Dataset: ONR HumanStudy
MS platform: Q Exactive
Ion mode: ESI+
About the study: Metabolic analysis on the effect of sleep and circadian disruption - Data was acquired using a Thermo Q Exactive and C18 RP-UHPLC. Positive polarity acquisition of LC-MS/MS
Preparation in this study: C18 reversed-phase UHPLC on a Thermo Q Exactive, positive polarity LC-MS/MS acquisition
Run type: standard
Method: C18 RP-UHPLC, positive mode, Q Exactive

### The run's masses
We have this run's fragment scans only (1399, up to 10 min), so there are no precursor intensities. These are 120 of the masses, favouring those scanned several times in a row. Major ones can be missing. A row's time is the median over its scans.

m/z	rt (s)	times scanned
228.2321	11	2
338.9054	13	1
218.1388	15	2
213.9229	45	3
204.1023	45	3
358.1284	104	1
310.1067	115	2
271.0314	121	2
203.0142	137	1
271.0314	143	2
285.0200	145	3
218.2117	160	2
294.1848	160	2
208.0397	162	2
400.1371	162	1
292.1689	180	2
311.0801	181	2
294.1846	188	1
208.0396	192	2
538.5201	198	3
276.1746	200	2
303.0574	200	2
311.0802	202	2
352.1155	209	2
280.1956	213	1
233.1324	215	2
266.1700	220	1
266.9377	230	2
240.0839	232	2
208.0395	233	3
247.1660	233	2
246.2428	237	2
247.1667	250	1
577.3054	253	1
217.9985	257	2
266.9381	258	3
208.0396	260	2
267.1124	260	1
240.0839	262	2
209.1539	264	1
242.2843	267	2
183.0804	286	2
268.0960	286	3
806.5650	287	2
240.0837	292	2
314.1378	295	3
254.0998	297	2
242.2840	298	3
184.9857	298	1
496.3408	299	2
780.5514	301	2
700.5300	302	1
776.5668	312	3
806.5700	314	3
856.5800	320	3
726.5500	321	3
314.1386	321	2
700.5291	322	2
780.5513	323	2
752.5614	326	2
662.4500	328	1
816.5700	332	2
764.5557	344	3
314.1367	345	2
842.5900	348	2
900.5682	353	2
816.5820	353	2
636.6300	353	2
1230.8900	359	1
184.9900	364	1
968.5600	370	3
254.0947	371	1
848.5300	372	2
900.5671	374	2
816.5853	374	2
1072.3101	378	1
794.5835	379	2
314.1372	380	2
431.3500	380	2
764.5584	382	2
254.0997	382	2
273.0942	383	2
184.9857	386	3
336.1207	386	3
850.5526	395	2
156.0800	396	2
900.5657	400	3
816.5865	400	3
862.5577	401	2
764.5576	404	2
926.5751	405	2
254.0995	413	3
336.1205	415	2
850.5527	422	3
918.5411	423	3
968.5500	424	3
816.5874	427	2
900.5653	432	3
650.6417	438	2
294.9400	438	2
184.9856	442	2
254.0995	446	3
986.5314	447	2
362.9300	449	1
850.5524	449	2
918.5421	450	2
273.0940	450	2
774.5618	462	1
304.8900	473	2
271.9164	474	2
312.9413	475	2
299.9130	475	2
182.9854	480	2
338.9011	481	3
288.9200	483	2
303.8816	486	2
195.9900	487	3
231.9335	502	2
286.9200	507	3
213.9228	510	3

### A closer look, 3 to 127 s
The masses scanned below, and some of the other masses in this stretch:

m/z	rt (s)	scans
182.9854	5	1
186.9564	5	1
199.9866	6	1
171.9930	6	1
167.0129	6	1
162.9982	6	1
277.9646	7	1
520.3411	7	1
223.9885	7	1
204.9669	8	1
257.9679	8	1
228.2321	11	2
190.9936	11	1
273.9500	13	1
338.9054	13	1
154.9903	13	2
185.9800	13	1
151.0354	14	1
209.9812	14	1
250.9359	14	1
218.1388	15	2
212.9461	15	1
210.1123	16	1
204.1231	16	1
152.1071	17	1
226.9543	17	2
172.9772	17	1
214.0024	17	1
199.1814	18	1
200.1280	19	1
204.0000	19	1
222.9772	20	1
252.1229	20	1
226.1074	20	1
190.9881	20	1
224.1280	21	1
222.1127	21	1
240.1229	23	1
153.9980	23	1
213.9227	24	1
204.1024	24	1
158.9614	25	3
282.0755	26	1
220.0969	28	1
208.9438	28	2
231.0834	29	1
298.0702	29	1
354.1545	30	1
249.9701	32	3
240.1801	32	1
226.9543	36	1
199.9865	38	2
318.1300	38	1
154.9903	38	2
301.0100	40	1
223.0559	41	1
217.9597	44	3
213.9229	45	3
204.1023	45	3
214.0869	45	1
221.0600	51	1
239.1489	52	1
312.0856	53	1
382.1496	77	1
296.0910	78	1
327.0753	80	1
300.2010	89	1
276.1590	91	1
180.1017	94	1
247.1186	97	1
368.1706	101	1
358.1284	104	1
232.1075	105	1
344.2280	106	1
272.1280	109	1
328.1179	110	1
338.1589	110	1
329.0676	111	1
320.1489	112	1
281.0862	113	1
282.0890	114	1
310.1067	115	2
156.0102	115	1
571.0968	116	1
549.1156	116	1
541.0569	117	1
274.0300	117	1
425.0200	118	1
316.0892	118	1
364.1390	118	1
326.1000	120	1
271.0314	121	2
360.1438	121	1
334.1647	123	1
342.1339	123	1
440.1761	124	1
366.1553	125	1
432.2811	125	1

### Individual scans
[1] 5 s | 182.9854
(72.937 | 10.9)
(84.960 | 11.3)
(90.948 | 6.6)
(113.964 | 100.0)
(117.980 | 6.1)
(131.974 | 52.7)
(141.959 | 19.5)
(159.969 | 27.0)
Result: Likely inorganic or metal-containing ion. Confidence 0.80.

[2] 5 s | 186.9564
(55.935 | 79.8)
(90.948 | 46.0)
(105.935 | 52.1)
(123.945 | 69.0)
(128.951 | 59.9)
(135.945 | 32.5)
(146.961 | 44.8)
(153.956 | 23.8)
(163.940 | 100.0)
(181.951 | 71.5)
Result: Likely inorganic or metal-containing ion. Confidence 0.80.

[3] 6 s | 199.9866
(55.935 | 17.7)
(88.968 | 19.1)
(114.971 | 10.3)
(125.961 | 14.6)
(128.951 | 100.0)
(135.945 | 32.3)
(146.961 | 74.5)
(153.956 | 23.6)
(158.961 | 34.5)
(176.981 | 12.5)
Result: Likely inorganic or metal-containing ion. Confidence 0.80.

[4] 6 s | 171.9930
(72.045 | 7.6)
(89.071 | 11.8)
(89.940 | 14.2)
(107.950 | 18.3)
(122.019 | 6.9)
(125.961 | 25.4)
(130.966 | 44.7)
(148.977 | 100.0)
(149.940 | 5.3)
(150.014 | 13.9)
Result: Likely inorganic or metal-containing ion. Confidence 0.80.

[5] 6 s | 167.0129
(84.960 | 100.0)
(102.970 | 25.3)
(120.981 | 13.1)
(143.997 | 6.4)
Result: Likely inorganic or metal-containing ion. Confidence 0.80.

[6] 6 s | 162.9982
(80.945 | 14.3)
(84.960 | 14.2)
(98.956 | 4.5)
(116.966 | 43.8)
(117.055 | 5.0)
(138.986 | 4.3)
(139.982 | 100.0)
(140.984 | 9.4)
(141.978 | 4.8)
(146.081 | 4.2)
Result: Likely inorganic or metal-containing ion. Confidence 0.80.

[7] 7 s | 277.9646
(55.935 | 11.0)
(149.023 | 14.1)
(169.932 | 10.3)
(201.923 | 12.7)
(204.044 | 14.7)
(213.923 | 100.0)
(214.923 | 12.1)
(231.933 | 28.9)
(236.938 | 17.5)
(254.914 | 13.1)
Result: Likely inorganic or metal-containing ion. Confidence 0.80.

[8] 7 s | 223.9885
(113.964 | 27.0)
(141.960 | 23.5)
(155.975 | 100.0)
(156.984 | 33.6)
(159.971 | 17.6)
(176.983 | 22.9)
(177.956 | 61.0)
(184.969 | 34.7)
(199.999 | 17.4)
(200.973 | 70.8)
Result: Likely inorganic or metal-containing ion. Confidence 0.80.

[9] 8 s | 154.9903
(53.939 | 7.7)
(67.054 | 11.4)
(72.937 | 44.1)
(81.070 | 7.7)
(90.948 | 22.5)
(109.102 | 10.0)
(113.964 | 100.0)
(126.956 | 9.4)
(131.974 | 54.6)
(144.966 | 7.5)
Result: Likely inorganic or metal-containing ion. Confidence 0.80.

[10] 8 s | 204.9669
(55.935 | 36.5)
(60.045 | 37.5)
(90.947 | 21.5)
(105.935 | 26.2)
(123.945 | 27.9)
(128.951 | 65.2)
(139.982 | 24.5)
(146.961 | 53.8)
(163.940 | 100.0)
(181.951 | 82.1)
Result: Likely inorganic or metal-containing ion. Confidence 0.80.

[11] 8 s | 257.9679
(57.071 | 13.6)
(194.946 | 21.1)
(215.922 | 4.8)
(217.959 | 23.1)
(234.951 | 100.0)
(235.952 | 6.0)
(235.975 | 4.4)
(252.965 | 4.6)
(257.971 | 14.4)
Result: Likely inorganic or metal-containing ion. Confidence 0.80.

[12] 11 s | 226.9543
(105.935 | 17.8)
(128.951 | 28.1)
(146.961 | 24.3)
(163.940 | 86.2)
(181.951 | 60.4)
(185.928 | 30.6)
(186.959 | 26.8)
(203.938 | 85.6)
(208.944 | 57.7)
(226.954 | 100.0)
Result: Likely salt cluster ion. Confidence 0.80.

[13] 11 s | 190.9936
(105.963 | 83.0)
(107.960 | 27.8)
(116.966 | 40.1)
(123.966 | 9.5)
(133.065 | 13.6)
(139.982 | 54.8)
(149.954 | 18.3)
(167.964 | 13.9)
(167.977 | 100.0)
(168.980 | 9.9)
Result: Likely inorganic or metal-containing ion. Confidence 0.80.

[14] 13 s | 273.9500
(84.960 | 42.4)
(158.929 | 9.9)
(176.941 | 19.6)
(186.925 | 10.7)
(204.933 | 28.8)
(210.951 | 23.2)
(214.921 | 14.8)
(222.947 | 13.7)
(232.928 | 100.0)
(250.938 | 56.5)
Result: Likely inorganic or metal-containing ion. Confidence 0.80.

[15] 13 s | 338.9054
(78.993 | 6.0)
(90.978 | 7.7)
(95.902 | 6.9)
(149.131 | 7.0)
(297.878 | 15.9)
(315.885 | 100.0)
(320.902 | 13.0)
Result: Likely inorganic or metal-containing ion. Confidence 0.80.

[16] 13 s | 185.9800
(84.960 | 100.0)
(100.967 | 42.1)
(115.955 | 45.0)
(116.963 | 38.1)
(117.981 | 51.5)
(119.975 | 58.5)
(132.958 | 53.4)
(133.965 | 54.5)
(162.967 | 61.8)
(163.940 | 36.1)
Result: Likely inorganic or metal-containing ion. Confidence 0.80.

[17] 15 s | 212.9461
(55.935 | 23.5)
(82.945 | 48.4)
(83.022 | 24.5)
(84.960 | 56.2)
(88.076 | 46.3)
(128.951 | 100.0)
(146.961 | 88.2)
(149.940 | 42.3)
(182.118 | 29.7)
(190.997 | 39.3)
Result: Likely inorganic or metal-containing ion. Confidence 0.80.

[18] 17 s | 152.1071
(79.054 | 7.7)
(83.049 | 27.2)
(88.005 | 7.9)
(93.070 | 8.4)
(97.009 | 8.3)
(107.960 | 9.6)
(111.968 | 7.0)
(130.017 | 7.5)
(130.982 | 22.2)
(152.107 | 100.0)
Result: Best ion formula, uncertain: C9H14NO+.

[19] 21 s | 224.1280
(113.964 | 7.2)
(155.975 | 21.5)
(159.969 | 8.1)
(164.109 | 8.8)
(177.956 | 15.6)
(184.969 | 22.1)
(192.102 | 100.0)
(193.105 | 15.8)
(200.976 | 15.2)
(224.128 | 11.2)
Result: The ion is C12H18NO3+. This scan alone may not settle the call. Confidence 0.92.
Assigned peaks: 192.102 C11H14NO2+ loss of CH4O | 224.128 C12H18NO3+ (precursor)

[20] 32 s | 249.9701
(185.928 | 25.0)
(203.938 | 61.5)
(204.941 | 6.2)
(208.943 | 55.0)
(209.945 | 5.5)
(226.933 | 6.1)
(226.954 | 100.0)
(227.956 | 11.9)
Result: Likely inorganic or metal-containing ion. Confidence 0.80.

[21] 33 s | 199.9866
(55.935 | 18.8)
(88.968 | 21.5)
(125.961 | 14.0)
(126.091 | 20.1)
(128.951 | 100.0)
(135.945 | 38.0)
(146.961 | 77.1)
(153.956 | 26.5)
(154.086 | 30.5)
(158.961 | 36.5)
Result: Likely inorganic or metal-containing ion. Confidence 0.80.

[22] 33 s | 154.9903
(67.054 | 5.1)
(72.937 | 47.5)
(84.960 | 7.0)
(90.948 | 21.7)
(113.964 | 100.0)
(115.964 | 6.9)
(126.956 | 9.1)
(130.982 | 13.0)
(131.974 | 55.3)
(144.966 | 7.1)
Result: Likely inorganic or metal-containing ion. Confidence 0.80.

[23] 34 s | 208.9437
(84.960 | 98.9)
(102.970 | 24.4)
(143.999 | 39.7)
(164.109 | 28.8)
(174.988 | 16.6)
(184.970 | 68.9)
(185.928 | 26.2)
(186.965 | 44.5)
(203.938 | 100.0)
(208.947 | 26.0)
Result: Likely inorganic or metal-containing ion. Confidence 0.80.

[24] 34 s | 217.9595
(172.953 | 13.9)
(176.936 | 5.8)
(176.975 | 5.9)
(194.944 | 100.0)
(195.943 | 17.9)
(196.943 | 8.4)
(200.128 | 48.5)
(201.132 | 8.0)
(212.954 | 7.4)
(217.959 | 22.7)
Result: Likely inorganic or metal-containing ion. Confidence 0.80.

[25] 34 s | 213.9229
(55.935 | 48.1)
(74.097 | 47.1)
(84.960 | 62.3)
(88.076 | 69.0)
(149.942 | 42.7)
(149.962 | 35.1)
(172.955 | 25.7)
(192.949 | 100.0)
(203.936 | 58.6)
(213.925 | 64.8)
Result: Likely inorganic or metal-containing ion. Confidence 0.80.

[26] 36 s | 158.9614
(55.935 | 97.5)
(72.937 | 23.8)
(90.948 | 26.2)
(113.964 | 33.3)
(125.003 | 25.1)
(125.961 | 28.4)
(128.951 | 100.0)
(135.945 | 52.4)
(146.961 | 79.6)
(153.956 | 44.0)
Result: Likely salt cluster ion. Confidence 0.80.

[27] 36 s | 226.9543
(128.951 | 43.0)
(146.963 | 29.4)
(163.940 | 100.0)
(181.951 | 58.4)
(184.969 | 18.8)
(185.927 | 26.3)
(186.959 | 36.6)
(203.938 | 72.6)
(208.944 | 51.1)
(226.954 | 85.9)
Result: Likely salt cluster ion. Confidence 0.80.

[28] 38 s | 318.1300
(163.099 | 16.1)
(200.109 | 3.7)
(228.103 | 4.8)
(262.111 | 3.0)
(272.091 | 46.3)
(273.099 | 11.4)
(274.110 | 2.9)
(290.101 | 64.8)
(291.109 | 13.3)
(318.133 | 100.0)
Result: Ion C17H20NO5+, likely [M+H]+ of C17H19NO5; structure open. Confidence 0.87.
Assigned peaks: 163.099 C10H13NO+• | 228.103 C14H14NO2+ loss of C3H6O3 | 272.091 C15H14NO4+ loss of C2H6O | 273.099 C15H15NO4+• | 274.110 C15H16NO4+ loss of C2H4O | 290.101 C15H16NO5+ loss of C2H4 | 291.109 C15H17NO5+• | 318.133 C17H20NO5+ (precursor)

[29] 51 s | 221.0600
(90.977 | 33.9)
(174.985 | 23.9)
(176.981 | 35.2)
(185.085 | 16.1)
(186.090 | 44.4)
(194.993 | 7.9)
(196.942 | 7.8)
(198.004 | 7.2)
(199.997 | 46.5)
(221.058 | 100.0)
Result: Best ion formula, uncertain: C10H10ClN4+. This scan alone may not settle the call.

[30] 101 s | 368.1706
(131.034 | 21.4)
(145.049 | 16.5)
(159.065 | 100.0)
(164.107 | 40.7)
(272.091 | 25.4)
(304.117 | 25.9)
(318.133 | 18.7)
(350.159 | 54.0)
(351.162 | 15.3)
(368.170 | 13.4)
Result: Ion C18H26NO7+, likely [M+H]+ of C18H25NO7; structure open. Confidence 0.84.
Assigned peaks: 131.034 C5H7O4+ | 145.049 C6H9O4+ | 159.065 C7H11O4+ | 164.107 C10H14NO+ | 272.091 C15H14NO4+ | 304.117 C16H18NO5+ | 318.133 C17H20NO5+ | 350.159 C18H24NO6+ loss of H2O | 368.170 C18H26NO7+ (precursor)

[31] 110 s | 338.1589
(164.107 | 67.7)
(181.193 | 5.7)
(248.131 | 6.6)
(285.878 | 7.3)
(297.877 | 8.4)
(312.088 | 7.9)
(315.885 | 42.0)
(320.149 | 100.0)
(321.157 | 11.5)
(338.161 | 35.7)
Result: Neutral losses: H2O to 320.149. No confident formula. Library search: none.

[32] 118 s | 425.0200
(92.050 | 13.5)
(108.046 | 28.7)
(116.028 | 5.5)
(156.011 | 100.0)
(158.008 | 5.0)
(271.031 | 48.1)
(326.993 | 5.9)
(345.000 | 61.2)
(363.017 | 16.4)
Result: No confident formula. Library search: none.

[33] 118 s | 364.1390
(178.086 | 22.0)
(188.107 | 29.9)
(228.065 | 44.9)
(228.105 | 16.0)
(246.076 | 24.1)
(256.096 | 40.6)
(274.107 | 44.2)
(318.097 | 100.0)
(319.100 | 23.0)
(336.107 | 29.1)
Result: Ion C18H22NO7+, likely [M+H]+ of C18H21NO7; structure open. Confidence 0.94.
Assigned peaks: 178.086 C10H12NO2+ loss of C8H10O5 | 188.107 C12H14NO+ loss of C6H8O6 | 228.065 C13H10NO3+ loss of C5H12O4 | 246.076 C13H12NO4+ loss of C5H10O3 | 256.096 C15H14NO3+ loss of C3H8O4 | 274.107 C15H16NO4+ loss of C3H6O3 | 318.097 C16H16NO6+ loss of C2H6O | 336.107 C16H18NO7+ loss of C2H4

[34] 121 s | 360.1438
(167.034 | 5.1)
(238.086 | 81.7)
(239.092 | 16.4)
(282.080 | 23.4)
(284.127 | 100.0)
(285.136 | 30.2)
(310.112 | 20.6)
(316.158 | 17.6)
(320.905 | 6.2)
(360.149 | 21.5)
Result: Ion C19H22NO6+, likely [M+H]+ of C19H21NO6; structure open. Confidence 0.97.
Assigned peaks: 167.034 C8H7O4+ loss of C11H15NO2 | 238.086 C15H12NO2+ loss of C4H10O4 | 284.127 C17H18NO3+ loss of C2H4O3 | 285.136 C17H19NO3+•

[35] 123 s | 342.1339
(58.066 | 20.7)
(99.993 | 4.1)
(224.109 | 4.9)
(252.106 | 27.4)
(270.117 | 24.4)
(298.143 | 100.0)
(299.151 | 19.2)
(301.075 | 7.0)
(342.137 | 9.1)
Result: The ion is C19H20NO5+. Another ion of the same compound would help confirm this. Confidence 0.93.
Assigned peaks: 58.066 C3H8N+ | 298.143 C18H20NO3+ loss of CO2 | 342.137 C19H20NO5+ (precursor)

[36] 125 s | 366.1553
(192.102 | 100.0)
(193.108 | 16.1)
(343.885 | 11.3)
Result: Candidate ion formulas, none certain: C18H24NO7+, score 0.32. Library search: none.

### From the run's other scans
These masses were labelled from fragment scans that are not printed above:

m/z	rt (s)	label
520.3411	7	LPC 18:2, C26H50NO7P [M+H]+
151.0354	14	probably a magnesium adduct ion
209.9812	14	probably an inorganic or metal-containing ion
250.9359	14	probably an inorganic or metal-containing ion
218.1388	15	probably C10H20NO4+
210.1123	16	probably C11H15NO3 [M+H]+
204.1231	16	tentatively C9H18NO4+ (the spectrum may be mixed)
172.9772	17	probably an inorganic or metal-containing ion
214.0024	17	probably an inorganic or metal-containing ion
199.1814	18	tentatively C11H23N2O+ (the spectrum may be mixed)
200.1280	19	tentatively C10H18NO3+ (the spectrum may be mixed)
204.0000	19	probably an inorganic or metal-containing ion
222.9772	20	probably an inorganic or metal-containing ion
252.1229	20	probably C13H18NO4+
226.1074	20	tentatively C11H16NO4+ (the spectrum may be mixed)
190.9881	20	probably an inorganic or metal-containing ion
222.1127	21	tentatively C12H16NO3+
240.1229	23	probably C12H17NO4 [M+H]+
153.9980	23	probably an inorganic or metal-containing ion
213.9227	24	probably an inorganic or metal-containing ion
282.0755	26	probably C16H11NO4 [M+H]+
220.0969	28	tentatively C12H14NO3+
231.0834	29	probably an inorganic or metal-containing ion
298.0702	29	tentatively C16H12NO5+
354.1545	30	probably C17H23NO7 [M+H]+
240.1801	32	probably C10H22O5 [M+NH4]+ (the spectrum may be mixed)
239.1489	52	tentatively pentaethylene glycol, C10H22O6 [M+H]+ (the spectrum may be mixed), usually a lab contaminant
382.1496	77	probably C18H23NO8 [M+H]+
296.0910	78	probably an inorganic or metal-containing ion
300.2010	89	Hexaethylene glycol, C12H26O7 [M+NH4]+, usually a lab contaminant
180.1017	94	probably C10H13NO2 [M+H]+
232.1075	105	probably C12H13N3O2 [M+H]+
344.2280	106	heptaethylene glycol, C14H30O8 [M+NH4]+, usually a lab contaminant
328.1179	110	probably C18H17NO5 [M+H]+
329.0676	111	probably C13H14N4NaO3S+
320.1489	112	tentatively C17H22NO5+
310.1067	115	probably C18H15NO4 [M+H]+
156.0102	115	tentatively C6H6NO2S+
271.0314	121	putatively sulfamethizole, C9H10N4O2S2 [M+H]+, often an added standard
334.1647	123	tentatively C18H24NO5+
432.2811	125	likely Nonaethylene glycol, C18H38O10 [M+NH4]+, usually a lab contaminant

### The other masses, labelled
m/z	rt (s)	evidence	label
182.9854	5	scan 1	probably an inorganic or metal-containing ion
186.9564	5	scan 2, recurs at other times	probably an inorganic or metal-containing ion (perhaps background, or a peak's tail)
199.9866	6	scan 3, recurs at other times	probably an inorganic or metal-containing ion (perhaps background, or a peak's tail)
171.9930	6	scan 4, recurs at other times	probably an inorganic or metal-containing ion (perhaps background, or a peak's tail)
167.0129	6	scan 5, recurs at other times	probably an inorganic or metal-containing ion (perhaps background, or a peak's tail)
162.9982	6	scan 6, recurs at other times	probably an inorganic or metal-containing ion (perhaps background, or a peak's tail)
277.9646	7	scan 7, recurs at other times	probably an inorganic or metal-containing ion (perhaps background, or a peak's tail)
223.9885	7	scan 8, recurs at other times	probably an inorganic or metal-containing ion (perhaps background, or a peak's tail)
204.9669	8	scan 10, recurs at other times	probably an inorganic or metal-containing ion (perhaps background, or a peak's tail)
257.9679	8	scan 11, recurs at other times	probably an inorganic or metal-containing ion (perhaps background, or a peak's tail)
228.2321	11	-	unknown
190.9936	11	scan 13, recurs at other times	probably an inorganic or metal-containing ion (perhaps background, or a peak's tail)
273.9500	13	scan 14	probably an inorganic or metal-containing ion
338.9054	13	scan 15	probably an inorganic or metal-containing ion
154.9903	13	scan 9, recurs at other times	probably an inorganic or metal-containing ion (perhaps background, or a peak's tail)
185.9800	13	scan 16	probably an inorganic or metal-containing ion
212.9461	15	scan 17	probably an inorganic or metal-containing ion
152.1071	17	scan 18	tentatively C9H14NO+
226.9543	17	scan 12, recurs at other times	probably a salt cluster ion (perhaps background, or a peak's tail)
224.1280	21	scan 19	probably C12H18NO3+
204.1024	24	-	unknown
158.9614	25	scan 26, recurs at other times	probably a salt cluster ion (perhaps background, or a peak's tail)
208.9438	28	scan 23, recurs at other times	probably an inorganic or metal-containing ion (perhaps background, or a peak's tail)
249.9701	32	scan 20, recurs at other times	probably an inorganic or metal-containing ion (perhaps background, or a peak's tail)
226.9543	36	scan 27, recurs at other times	probably a salt cluster ion (perhaps background, or a peak's tail)
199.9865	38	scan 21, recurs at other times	probably an inorganic or metal-containing ion (perhaps background, or a peak's tail)
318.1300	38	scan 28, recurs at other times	probably C17H19NO5 [M+H]+ (perhaps background, or a peak's tail)
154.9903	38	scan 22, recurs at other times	probably an inorganic or metal-containing ion (perhaps background, or a peak's tail)
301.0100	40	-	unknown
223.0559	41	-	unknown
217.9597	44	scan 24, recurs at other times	probably an inorganic or metal-containing ion (perhaps background, or a peak's tail)
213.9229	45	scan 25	probably an inorganic or metal-containing ion
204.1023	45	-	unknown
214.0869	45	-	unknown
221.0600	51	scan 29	tentatively C10H10ClN4+
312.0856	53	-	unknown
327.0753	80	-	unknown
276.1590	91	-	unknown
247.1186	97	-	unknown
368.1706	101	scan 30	probably C18H25NO7 [M+H]+
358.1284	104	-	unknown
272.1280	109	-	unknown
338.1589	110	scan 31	unknown
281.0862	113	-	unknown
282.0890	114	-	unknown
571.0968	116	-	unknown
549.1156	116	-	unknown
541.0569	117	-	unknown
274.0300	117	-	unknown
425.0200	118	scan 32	unknown
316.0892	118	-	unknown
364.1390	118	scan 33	probably C18H21NO7 [M+H]+
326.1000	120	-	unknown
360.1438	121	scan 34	probably C19H21NO6 [M+H]+
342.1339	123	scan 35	probably C19H20NO5+
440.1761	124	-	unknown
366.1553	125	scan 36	unknown